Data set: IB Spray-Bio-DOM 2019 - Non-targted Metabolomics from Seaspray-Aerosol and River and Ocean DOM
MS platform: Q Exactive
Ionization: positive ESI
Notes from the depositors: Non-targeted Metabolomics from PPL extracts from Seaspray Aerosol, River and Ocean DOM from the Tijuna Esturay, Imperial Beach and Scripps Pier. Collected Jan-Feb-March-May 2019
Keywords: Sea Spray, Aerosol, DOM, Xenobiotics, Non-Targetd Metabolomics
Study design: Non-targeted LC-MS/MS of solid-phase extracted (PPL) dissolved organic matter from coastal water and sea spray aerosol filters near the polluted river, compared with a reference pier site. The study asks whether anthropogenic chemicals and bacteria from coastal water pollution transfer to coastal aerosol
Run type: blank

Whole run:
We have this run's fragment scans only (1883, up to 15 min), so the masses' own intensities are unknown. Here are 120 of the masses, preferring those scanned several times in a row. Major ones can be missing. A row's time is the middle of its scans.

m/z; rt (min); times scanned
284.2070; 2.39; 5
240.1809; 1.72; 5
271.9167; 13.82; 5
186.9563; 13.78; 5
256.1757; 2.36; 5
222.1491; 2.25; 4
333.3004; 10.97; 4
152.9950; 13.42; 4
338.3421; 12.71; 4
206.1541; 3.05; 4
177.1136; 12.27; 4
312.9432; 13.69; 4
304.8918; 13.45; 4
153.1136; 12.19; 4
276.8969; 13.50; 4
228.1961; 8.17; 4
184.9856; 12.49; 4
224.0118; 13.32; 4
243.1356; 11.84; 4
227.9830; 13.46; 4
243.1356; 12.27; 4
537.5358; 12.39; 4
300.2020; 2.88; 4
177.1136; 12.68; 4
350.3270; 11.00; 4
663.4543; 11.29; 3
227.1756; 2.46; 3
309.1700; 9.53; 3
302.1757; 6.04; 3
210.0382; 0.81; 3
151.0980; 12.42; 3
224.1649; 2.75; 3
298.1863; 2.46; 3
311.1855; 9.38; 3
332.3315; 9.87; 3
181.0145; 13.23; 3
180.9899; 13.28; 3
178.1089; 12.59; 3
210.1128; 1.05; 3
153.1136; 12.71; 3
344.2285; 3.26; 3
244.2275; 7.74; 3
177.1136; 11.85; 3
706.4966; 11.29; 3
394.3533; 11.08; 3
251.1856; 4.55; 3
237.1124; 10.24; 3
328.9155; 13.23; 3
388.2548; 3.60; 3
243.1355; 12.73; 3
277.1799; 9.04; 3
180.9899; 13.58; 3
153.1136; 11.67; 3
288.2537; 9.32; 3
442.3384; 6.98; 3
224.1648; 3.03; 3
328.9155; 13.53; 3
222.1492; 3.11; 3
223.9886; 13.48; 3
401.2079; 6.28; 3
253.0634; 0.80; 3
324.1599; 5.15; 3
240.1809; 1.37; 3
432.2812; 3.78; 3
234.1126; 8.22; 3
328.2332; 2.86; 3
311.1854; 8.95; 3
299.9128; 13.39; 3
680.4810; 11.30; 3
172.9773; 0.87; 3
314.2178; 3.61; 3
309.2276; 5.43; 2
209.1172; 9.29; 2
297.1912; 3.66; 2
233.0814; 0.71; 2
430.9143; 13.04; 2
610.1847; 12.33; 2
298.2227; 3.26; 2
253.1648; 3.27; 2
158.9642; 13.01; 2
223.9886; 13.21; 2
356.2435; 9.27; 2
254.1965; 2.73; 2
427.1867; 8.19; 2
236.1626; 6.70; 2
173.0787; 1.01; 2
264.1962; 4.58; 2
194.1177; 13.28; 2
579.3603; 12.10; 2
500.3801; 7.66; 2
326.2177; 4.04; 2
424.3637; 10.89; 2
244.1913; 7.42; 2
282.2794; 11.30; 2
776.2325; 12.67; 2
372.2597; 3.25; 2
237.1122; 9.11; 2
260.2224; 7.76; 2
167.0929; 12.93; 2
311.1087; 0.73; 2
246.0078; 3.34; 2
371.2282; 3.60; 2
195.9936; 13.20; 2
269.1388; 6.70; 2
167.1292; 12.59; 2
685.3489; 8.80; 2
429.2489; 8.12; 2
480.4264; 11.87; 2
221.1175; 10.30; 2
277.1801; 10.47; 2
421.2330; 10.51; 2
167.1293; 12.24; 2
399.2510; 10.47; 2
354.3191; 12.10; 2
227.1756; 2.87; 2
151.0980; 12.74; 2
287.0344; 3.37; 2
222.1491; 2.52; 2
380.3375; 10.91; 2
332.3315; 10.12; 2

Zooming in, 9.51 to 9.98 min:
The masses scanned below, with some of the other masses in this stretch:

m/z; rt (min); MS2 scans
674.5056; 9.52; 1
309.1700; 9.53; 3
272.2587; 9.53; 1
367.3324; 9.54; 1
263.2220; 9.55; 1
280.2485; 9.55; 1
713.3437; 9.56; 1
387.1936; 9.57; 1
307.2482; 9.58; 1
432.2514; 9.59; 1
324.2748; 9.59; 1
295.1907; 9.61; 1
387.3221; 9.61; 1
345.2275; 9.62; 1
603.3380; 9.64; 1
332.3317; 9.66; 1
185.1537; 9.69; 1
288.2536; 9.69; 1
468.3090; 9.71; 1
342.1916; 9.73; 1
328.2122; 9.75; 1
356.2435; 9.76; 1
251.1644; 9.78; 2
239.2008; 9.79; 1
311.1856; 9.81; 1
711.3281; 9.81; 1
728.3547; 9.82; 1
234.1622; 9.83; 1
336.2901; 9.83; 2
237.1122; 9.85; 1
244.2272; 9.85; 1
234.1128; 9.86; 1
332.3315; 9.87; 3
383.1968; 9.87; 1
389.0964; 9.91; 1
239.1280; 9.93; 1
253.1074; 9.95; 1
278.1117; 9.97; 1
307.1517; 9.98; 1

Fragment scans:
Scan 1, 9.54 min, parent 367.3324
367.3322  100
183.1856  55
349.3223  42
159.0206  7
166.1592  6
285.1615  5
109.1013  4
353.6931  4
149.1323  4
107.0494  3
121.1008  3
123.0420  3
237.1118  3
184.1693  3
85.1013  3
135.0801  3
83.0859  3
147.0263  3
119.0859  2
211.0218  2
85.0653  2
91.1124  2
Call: Likely 1,13-diazacyclotetracosane-2,14-dione, O=C1CCCCCCCCCCNC(=O)CCCCCCCCCCN1 (C22H42N2O2, [M+H]+).
Chance of each structure for C22H42N2O2 [M+H]+: 74% 1,13-diazacyclotetracosane-2,14-dione, O=C1CCCCCCCCCCNC(=O)CCCCCCCCCCN1 | 26% other
Peak formulas, by exact mass: 367.3322: precursor | 349.3223: C22H41N2O+ (loss of H2O) | 184.1693: C11H22NO+ | 183.1856: C11H23N2+ | 166.1592: C11H20N+ | 149.1323: C11H17+ | 135.0801: C9H11O+ | 121.1008: C9H13+ | 119.0859: C9H11+ | 109.1013: C8H13+ | 107.0494: C7H7O+ | 85.1013: C6H13+ | 85.0653: C5H9O+ | 83.0859: C6H11+

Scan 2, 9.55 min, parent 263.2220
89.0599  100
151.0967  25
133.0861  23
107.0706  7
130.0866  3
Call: The ion is C14H31O4+.
Peak formulas, by exact mass: 151.0967: C6H15O4+ | 107.0706: C4H11O3+

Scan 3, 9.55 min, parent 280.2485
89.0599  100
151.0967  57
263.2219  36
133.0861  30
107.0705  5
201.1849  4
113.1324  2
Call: Likely formula C14H30O4 ([M+NH4]+, ion C14H34NO4+).
Chance of each structure for C14H30O4 [M+NH4]+: 43% 2-[2-(2-octoxyethoxy)ethoxy]ethanol, CCCCCCCCOCCOCCOCCO | 57% other
Peak formulas, by exact mass: 263.2219: C14H31O4+ (loss of NH3) | 201.1849: C12H25O2+ | 151.0967: C6H15O4+ | 107.0705: C4H11O3+

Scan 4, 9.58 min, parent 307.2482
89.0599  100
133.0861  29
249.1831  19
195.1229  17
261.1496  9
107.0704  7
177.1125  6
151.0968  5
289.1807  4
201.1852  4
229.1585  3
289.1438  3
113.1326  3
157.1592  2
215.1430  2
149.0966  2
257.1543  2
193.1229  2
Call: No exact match. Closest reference: Tetraethyleneglycol monobutyl ether, CCCCOCCOCCOCCOCCO ([M+H]+ 251.1853), shifted by +56.0626 (+C4H8). Likely C16H34O5, observed as [M+H]+. The scaffold is a hypothesis.
Peak formulas, by exact mass: 201.1852: C12H25O2+ | 195.1229: C8H19O5+ | 177.1125: C8H17O4+ | 157.1592: C10H21O+ | 151.0968: C6H15O4+ | 133.0861: C6H13O3+ | 113.1326: C8H17+ | 107.0704: C4H11O3+ | 89.0599: C4H9O2+

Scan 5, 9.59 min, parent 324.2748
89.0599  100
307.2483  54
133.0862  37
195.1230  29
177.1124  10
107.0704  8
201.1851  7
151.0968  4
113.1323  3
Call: Elutes with scan 4, and the two masses fit one molecule, C16H34O5, as [M+H]+ there and [M+NH4]+ here. Likely CCCCCCCCOCCOCCOCCOCCO (C16H34O5, [M+NH4]+).
Chance of each structure for C16H34O5 [M+NH4]+: 71% CCCCCCCCOCCOCCOCCOCCO | 29% other
Peak formulas, by exact mass: 307.2483: C16H35O5+ (loss of NH3) | 195.1230: C8H19O5+ | 177.1124: C8H17O4+ | 151.0968: C6H15O4+ | 133.0862: C6H13O3+ | 107.0704: C4H11O3+ | 89.0599: C4H9O2+

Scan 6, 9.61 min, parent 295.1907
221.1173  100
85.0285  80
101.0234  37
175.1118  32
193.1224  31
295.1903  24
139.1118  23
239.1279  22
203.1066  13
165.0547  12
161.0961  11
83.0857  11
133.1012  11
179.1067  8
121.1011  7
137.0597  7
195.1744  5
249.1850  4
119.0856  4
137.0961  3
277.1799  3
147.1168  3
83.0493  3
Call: Likely formula C17H26O4 ([M+H]+, ion C17H27O4+).
Peak formulas, by exact mass: 295.1903: precursor | 249.1850: C16H25O2+ (loss of CH2O2) | 239.1279: C13H19O4+ (loss of C4H8) | 221.1173: C13H17O3+ (loss of C4H10O) | 195.1744: C13H23O+ | 193.1224: C12H17O2+ | 179.1067: C11H15O2+ | 175.1118: C12H15O+ | 165.0547: C9H9O3+ | 161.0961: C11H13O+ | 139.1118: C9H15O+ | 137.0597: C8H9O2+ | 133.1012: C10H13+ | 121.1011: C9H13+ | 101.0234: C4H5O3+ | 85.0285: C4H5O2+ | 83.0857: C6H11+

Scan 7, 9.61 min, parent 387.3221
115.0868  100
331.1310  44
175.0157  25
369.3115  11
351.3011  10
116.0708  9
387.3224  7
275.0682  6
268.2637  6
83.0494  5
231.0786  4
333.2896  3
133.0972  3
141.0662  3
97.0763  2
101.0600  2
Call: [M+H]+ of C21H42N2O4; a weak lead is 3-hydroxyhexadecanoyl ornithine, CCCCCCCCCCCCCC(O)CC(=O)NC(CCCN)C(=O)O or something close to it. Class: Carboxylic acids and derivatives.
Chance of each structure for C21H42N2O4 [M+H]+: 19% 3-hydroxyhexadecanoyl ornithine, CCCCCCCCCCCCCC(O)CC(=O)NC(CCCN)C(=O)O | 81% other
Peak formulas, by exact mass: 387.3224: precursor | 369.3115: C21H41N2O3+ (loss of H2O) | 351.3011: C21H39N2O2+ (loss of 2 H2O) | 268.2637: C17H34NO+ | 116.0708: C5H10NO2+ | 115.0868: C5H11N2O+ | 83.0494: C5H7O+

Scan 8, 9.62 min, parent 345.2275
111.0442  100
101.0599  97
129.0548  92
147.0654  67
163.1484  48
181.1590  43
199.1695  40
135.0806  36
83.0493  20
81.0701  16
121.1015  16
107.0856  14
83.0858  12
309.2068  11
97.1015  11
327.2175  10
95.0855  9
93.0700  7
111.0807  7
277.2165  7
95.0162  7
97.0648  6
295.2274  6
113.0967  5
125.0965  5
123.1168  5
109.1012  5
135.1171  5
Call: Likely formula C18H32O6 ([M+H]+, ion C18H33O6+).
Chance of each structure for C18H32O6 [M+H]+: 12% O=C(O)CCCCCCCCCCCOC(=O)CCCCC(=O)O (in silico) | 88% other
Peak formulas, by exact mass: 327.2175: C18H31O5+ (loss of H2O) | 309.2068: C18H29O4+ (loss of 2 H2O) | 199.1695: C12H23O2+ | 181.1590: C12H21O+ | 163.1484: C12H19+ | 147.0654: C6H11O4+ | 135.1171: C10H15+ | 135.0806: C9H11O+ | 129.0548: C6H9O3+ | 125.0965: C8H13O+ | 123.1168: C9H15+ | 121.1015: C9H13+ | 113.0967: C7H13O+ | 111.0807: C7H11O+ | 111.0442: C6H7O2+ | 109.1012: C8H13+ | 107.0856: C8H11+ | 101.0599: C5H9O2+ | 97.1015: C7H13+ | 97.0648: C6H9O+ | 95.0855: C7H11+ | 93.0700: C7H9+ | 83.0858: C6H11+ | 83.0493: C5H7O+ | 81.0701: C6H9+

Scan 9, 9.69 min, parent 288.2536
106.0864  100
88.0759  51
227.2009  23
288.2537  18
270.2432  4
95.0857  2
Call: Lauryl diethanolamide, CCCCCCCCCCCC(=O)N(CCO)CCO or a close isomer (C16H33NO3, [M+H]+). Class: Fatty Acyls.
Chance of each structure for C16H33NO3 [M+H]+: 16% Lauryl diethanolamide, CCCCCCCCCCCC(=O)N(CCO)CCO | 84% other
Peak formulas, by exact mass: 288.2537: precursor | 270.2432: C16H32NO2+ (loss of H2O) | 227.2009: C14H27O2+ (loss of C2H7NO) | 106.0864: C4H12NO2+ | 88.0759: C4H10NO+

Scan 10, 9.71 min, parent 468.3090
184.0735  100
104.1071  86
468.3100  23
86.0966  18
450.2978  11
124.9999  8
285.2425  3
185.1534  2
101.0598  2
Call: Fragments are those of a lysophosphatidylcholine. Mass fits LPC 14:0, C22H46NO7P, as [M+H]+.
Peak formulas, by exact mass: 468.3100: precursor | 450.2978: C22H45NO6P+ (loss of H2O) | 184.0735: C5H15NO4P+ | 124.9999: C2H6O4P+ | 104.1071: C5H14NO+ | 86.0966: C5H12N+

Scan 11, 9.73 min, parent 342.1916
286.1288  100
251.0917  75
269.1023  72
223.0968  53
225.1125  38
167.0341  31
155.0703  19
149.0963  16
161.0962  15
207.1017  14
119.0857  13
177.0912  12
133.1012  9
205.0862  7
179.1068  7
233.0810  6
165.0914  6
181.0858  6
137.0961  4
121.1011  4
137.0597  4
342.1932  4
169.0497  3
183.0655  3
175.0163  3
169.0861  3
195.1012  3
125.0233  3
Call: The ion is C17H28NO6+.
Peak formulas, by exact mass: 342.1932: precursor | 286.1288: C13H20NO6+ (loss of C4H8) | 269.1023: C13H17O6+ (loss of C4H11N) | 225.1125: C12H17O4+ | 223.0968: C12H15O4+ | 207.1017: C12H15O3+ | 181.0858: C10H13O3+ | 179.1068: C11H15O2+ | 177.0912: C11H13O2+ | 167.0341: C8H7O4+ | 165.0914: C10H13O2+ | 161.0962: C11H13O+ | 155.0703: C8H11O3+ | 149.0963: C10H13O+ | 133.1012: C10H13+ | 119.0857: C9H11+

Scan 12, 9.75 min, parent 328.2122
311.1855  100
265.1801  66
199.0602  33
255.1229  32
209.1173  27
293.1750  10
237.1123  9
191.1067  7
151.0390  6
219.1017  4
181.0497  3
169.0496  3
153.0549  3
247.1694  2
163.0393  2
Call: Likely formula C17H26O5 ([M+NH4]+, ion C17H30NO5+).
Peak formulas, by exact mass: 311.1855: C17H27O5+ (loss of NH3) | 293.1750: C17H25O4+ (loss of H2O + NH3) | 265.1801: C16H25O3+ (loss of CH5NO2) | 255.1229: C13H19O5+ (loss of C4H11N) | 209.1173: C12H17O3+ | 199.0602: C9H11O5+ | 151.0390: C8H7O3+

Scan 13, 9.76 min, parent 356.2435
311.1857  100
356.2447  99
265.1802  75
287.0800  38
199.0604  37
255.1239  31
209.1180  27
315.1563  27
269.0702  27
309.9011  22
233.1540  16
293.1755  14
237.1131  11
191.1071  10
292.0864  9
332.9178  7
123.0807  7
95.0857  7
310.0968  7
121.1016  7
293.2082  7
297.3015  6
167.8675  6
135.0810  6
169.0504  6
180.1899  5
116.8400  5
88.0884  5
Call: Best ion formula, uncertain: C19H34NO5+.
Peak formulas, by exact mass: 356.2447: precursor | 311.1857: C17H27O5+ (loss of C2H7N) | 293.1755: C17H25O4+ | 265.1802: C16H25O3+ (loss of C3H9NO2) | 255.1239: C13H19O5+ | 209.1180: C12H17O3+ | 199.0604: C9H11O5+ | 191.1071: C12H15O2+ | 169.0504: C8H9O4+ | 135.0810: C9H11O+ | 123.0807: C8H11O+ | 121.1016: C9H13+ | 95.0857: C7H11+

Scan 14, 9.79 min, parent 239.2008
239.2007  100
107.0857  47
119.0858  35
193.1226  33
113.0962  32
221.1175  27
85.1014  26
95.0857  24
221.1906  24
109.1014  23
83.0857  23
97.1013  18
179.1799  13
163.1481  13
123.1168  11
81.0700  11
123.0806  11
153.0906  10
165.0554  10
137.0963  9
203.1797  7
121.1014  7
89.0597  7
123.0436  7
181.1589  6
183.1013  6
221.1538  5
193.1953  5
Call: The ion is C15H27O2+.
Peak formulas, by exact mass: 239.2007: precursor | 221.1906: C15H25O+ (loss of H2O) | 203.1797: C15H23+ (loss of 2 H2O) | 193.1953: C14H25+ (loss of CH2O2) | 181.1589: C12H21O+ (loss of C3H6O) | 179.1799: C13H23+ (loss of C2H4O2) | 163.1481: C12H19+ (loss of C3H8O2) | 153.0906: C9H13O2+ (loss of C6H14) | 137.0963: C9H13O+ | 123.1168: C9H15+ | 123.0806: C8H11O+ | 121.1014: C9H13+ | 119.0858: C9H11+ | 113.0962: C7H13O+ | 109.1014: C8H13+ | 107.0857: C8H11+ | 97.1013: C7H13+ | 95.0857: C7H11+ | 85.1014: C6H13+ | 83.0857: C6H11+ | 81.0700: C6H9+

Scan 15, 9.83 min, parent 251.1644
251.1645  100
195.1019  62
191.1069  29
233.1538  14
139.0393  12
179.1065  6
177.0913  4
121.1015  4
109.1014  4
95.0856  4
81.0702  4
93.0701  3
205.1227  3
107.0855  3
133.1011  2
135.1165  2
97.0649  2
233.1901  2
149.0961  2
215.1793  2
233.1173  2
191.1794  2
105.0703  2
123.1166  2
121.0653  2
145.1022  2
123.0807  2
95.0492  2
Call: Level 3: related to the [M+H]+ ion of alpha-Cyperone, C=C(C)C1C=C2C(C)C(=O)CCC2(C)CC1, with +O2 (+31.9898 Da). Ion C15H23O3+, neutral C15H22O3. The link is tentative.
Peak formulas, by exact mass: 251.1645: precursor | 233.1538: C15H21O2+ (loss of H2O) | 205.1227: C13H17O2+ (loss of C2H6O) | 195.1019: C11H15O3+ (loss of C4H8) | 191.1069: C12H15O2+ (loss of C3H8O) | 179.1065: C11H15O2+ (loss of C4H8O) | 177.0913: C11H13O2+ (loss of C4H10O) | 149.0961: C10H13O+ | 145.1022: C11H13+ | 135.1165: C10H15+ | 133.1011: C10H13+ | 123.1166: C9H15+ | 123.0807: C8H11O+ | 121.1015: C9H13+ | 121.0653: C8H9O+ | 109.1014: C8H13+ | 107.0855: C8H11+ | 105.0703: C8H9+ | 97.0649: C6H9O+ | 95.0856: C7H11+ | 93.0701: C7H9+ | 81.0702: C6H9+

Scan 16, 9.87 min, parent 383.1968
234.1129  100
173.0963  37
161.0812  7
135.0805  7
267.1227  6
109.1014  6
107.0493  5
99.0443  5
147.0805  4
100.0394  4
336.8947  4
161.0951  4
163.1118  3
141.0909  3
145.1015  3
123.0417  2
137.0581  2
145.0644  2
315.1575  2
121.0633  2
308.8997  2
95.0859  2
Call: Likely formula C22H26N2O4 ([M+H]+, ion C22H27N2O4+).
Peak formulas, by exact mass: 234.1129: C13H16NO3+ | 173.0963: C12H13O+ | 161.0812: C7H13O4+ | 147.0805: C10H11O+ | 135.0805: C9H11O+ | 109.1014: C8H13+ | 107.0493: C7H7O+ | 99.0443: C5H7O2+

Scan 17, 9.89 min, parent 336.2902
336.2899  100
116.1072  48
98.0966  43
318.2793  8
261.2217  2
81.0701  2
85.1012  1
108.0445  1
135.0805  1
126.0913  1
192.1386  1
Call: Likely formula C21H37NO2 ([M+H]+, ion C21H38NO2+).
Peak formulas, by exact mass: 336.2899: precursor | 318.2793: C21H36NO+ (loss of H2O) | 261.2217: C18H29O+ (loss of C3H9NO) | 116.1072: C6H14NO+ | 98.0966: C6H12N+

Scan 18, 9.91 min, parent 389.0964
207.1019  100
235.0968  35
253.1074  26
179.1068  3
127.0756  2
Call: Ranked ion formulas (unconfirmed): C16H18N2NaO8+ 0.13.

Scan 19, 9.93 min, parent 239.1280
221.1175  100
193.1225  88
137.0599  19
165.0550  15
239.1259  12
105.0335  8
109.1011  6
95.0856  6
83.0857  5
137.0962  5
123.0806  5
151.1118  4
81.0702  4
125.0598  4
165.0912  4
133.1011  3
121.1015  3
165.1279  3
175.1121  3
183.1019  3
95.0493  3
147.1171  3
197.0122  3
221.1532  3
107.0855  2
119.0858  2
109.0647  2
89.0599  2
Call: Likely formula C13H18O4 ([M+H]+, ion C13H19O4+).
Peak formulas, by exact mass: 239.1259: precursor | 221.1175: C13H17O3+ (loss of H2O) | 193.1225: C12H17O2+ (loss of CH2O2) | 165.0912: C10H13O2+ (loss of C3H6O2) | 165.0550: C9H9O3+ (loss of C4H10O) | 151.1118: C10H15O+ (loss of C3H4O3) | 137.0962: C9H13O+ | 137.0599: C8H9O2+ | 125.0598: C7H9O2+ | 123.0806: C8H11O+ | 109.1011: C8H13+ | 105.0335: C7H5O+ | 95.0856: C7H11+ | 83.0857: C6H11+ | 81.0702: C6H9+

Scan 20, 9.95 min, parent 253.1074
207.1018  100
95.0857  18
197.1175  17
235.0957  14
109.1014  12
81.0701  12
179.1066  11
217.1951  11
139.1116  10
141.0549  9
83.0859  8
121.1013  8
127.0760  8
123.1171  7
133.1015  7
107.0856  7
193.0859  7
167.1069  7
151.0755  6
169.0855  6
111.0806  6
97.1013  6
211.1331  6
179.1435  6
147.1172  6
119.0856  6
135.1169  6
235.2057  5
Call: The ion is C13H17O5+.
Peak formulas, by exact mass: 207.1018: C12H15O3+ (loss of CH2O2) | 197.1175: C11H17O3+ (loss of C2O2) | 193.0859: C11H13O3+ (loss of C2H4O2) | 179.1066: C11H15O2+ (loss of C2H2O3) | 169.0855: C9H13O3+ (loss of C4H4O2) | 167.1069: C10H15O2+ (loss of C3H2O3) | 151.0755: C9H11O2+ | 147.1172: C11H15+ | 141.0549: C7H9O3+ | 139.1116: C9H15O+ | 135.1169: C10H15+ | 133.1015: C10H13+ | 127.0760: C7H11O2+ | 123.1171: C9H15+ | 121.1013: C9H13+ | 119.0856: C9H11+ | 111.0806: C7H11O+ | 109.1014: C8H13+ | 107.0856: C8H11+ | 97.1013: C7H13+ | 95.0857: C7H11+ | 83.0859: C6H11+ | 81.0701: C6H9+

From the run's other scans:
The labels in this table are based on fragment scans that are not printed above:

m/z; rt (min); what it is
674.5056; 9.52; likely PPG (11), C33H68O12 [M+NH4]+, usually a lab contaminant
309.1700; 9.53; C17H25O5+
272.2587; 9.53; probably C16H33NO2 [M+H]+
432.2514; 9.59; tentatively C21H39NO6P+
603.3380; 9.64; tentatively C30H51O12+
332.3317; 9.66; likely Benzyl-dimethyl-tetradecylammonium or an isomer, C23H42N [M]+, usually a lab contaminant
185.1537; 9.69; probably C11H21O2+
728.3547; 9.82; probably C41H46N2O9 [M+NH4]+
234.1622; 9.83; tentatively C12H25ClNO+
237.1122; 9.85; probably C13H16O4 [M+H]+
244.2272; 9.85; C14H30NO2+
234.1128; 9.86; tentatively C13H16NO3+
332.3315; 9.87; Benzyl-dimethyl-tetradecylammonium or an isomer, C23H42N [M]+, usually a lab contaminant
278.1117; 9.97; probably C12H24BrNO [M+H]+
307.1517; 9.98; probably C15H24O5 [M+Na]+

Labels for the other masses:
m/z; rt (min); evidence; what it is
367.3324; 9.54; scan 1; likely 1,13-diazacyclotetracosane-2,14-dione, C22H42N2O2 [M+H]+, usually a lab contaminant
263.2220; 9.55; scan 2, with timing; probably [M+H]+ of the molecule that gives 280.2485 (C14H30O4)
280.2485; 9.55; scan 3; probably C14H30O4 [M+NH4]+
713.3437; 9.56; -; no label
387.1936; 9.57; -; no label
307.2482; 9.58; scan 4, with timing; probably [M+H]+ of the molecule that gives 324.2748 (likely CCCCCCCCOCCOCCOCCOCCO), usually a lab contaminant
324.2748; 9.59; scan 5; likely CCCCCCCCOCCOCCOCCOCCO, C16H34O5 [M+NH4]+, usually a lab contaminant
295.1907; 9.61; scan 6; probably C17H26O4 [M+H]+
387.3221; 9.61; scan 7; tentatively 3-hydroxyhexadecanoyl ornithine or an isomer, C21H42N2O4 [M+H]+
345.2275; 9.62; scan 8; probably C18H32O6 [M+H]+
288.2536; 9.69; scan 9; Lauryl diethanolamide or an isomer, C16H33NO3 [M+H]+, usually a lab contaminant
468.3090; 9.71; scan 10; LPC 14:0, C22H46NO7P [M+H]+
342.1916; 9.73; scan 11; C17H28NO6+
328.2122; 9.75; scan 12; probably C17H26O5 [M+NH4]+
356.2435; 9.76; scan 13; tentatively C19H34NO5+
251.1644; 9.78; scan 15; probably C15H22O3 [M+H]+
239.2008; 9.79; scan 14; C15H27O2+
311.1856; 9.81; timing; probably [M+H]+ of the molecule that gives 328.2122 (C17H26O5)
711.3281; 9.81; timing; probably [M+H]+ of the molecule that gives 728.3547 (C41H46N2O9)
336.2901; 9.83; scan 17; probably C21H37NO2 [M+H]+
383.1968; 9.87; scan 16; probably C22H26N2O4 [M+H]+
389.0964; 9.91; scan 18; no label
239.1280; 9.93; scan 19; probably C13H18O4 [M+H]+
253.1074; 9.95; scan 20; C13H17O5+

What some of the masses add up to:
- At 9.55 min, 2 masses probably come from one molecule, C14H30O4: 280.2485 [M+NH4]+ and 263.2220 [M+H]+.
- At 9.59 min, 2 masses probably come from one molecule, likely CCCCCCCCOCCOCCOCCOCCO (C16H34O5), usually a lab contaminant: 324.2748 [M+NH4]+ and 307.2482 [M+H]+.
- At 9.75 min, 2 masses probably come from one molecule, C17H26O5: 328.2122 [M+NH4]+ and 311.1856 [M+H]+.
- At 9.82 min, 2 masses probably come from one molecule, C41H46N2O9: 728.3547 [M+NH4]+ and 711.3281 [M+H]+.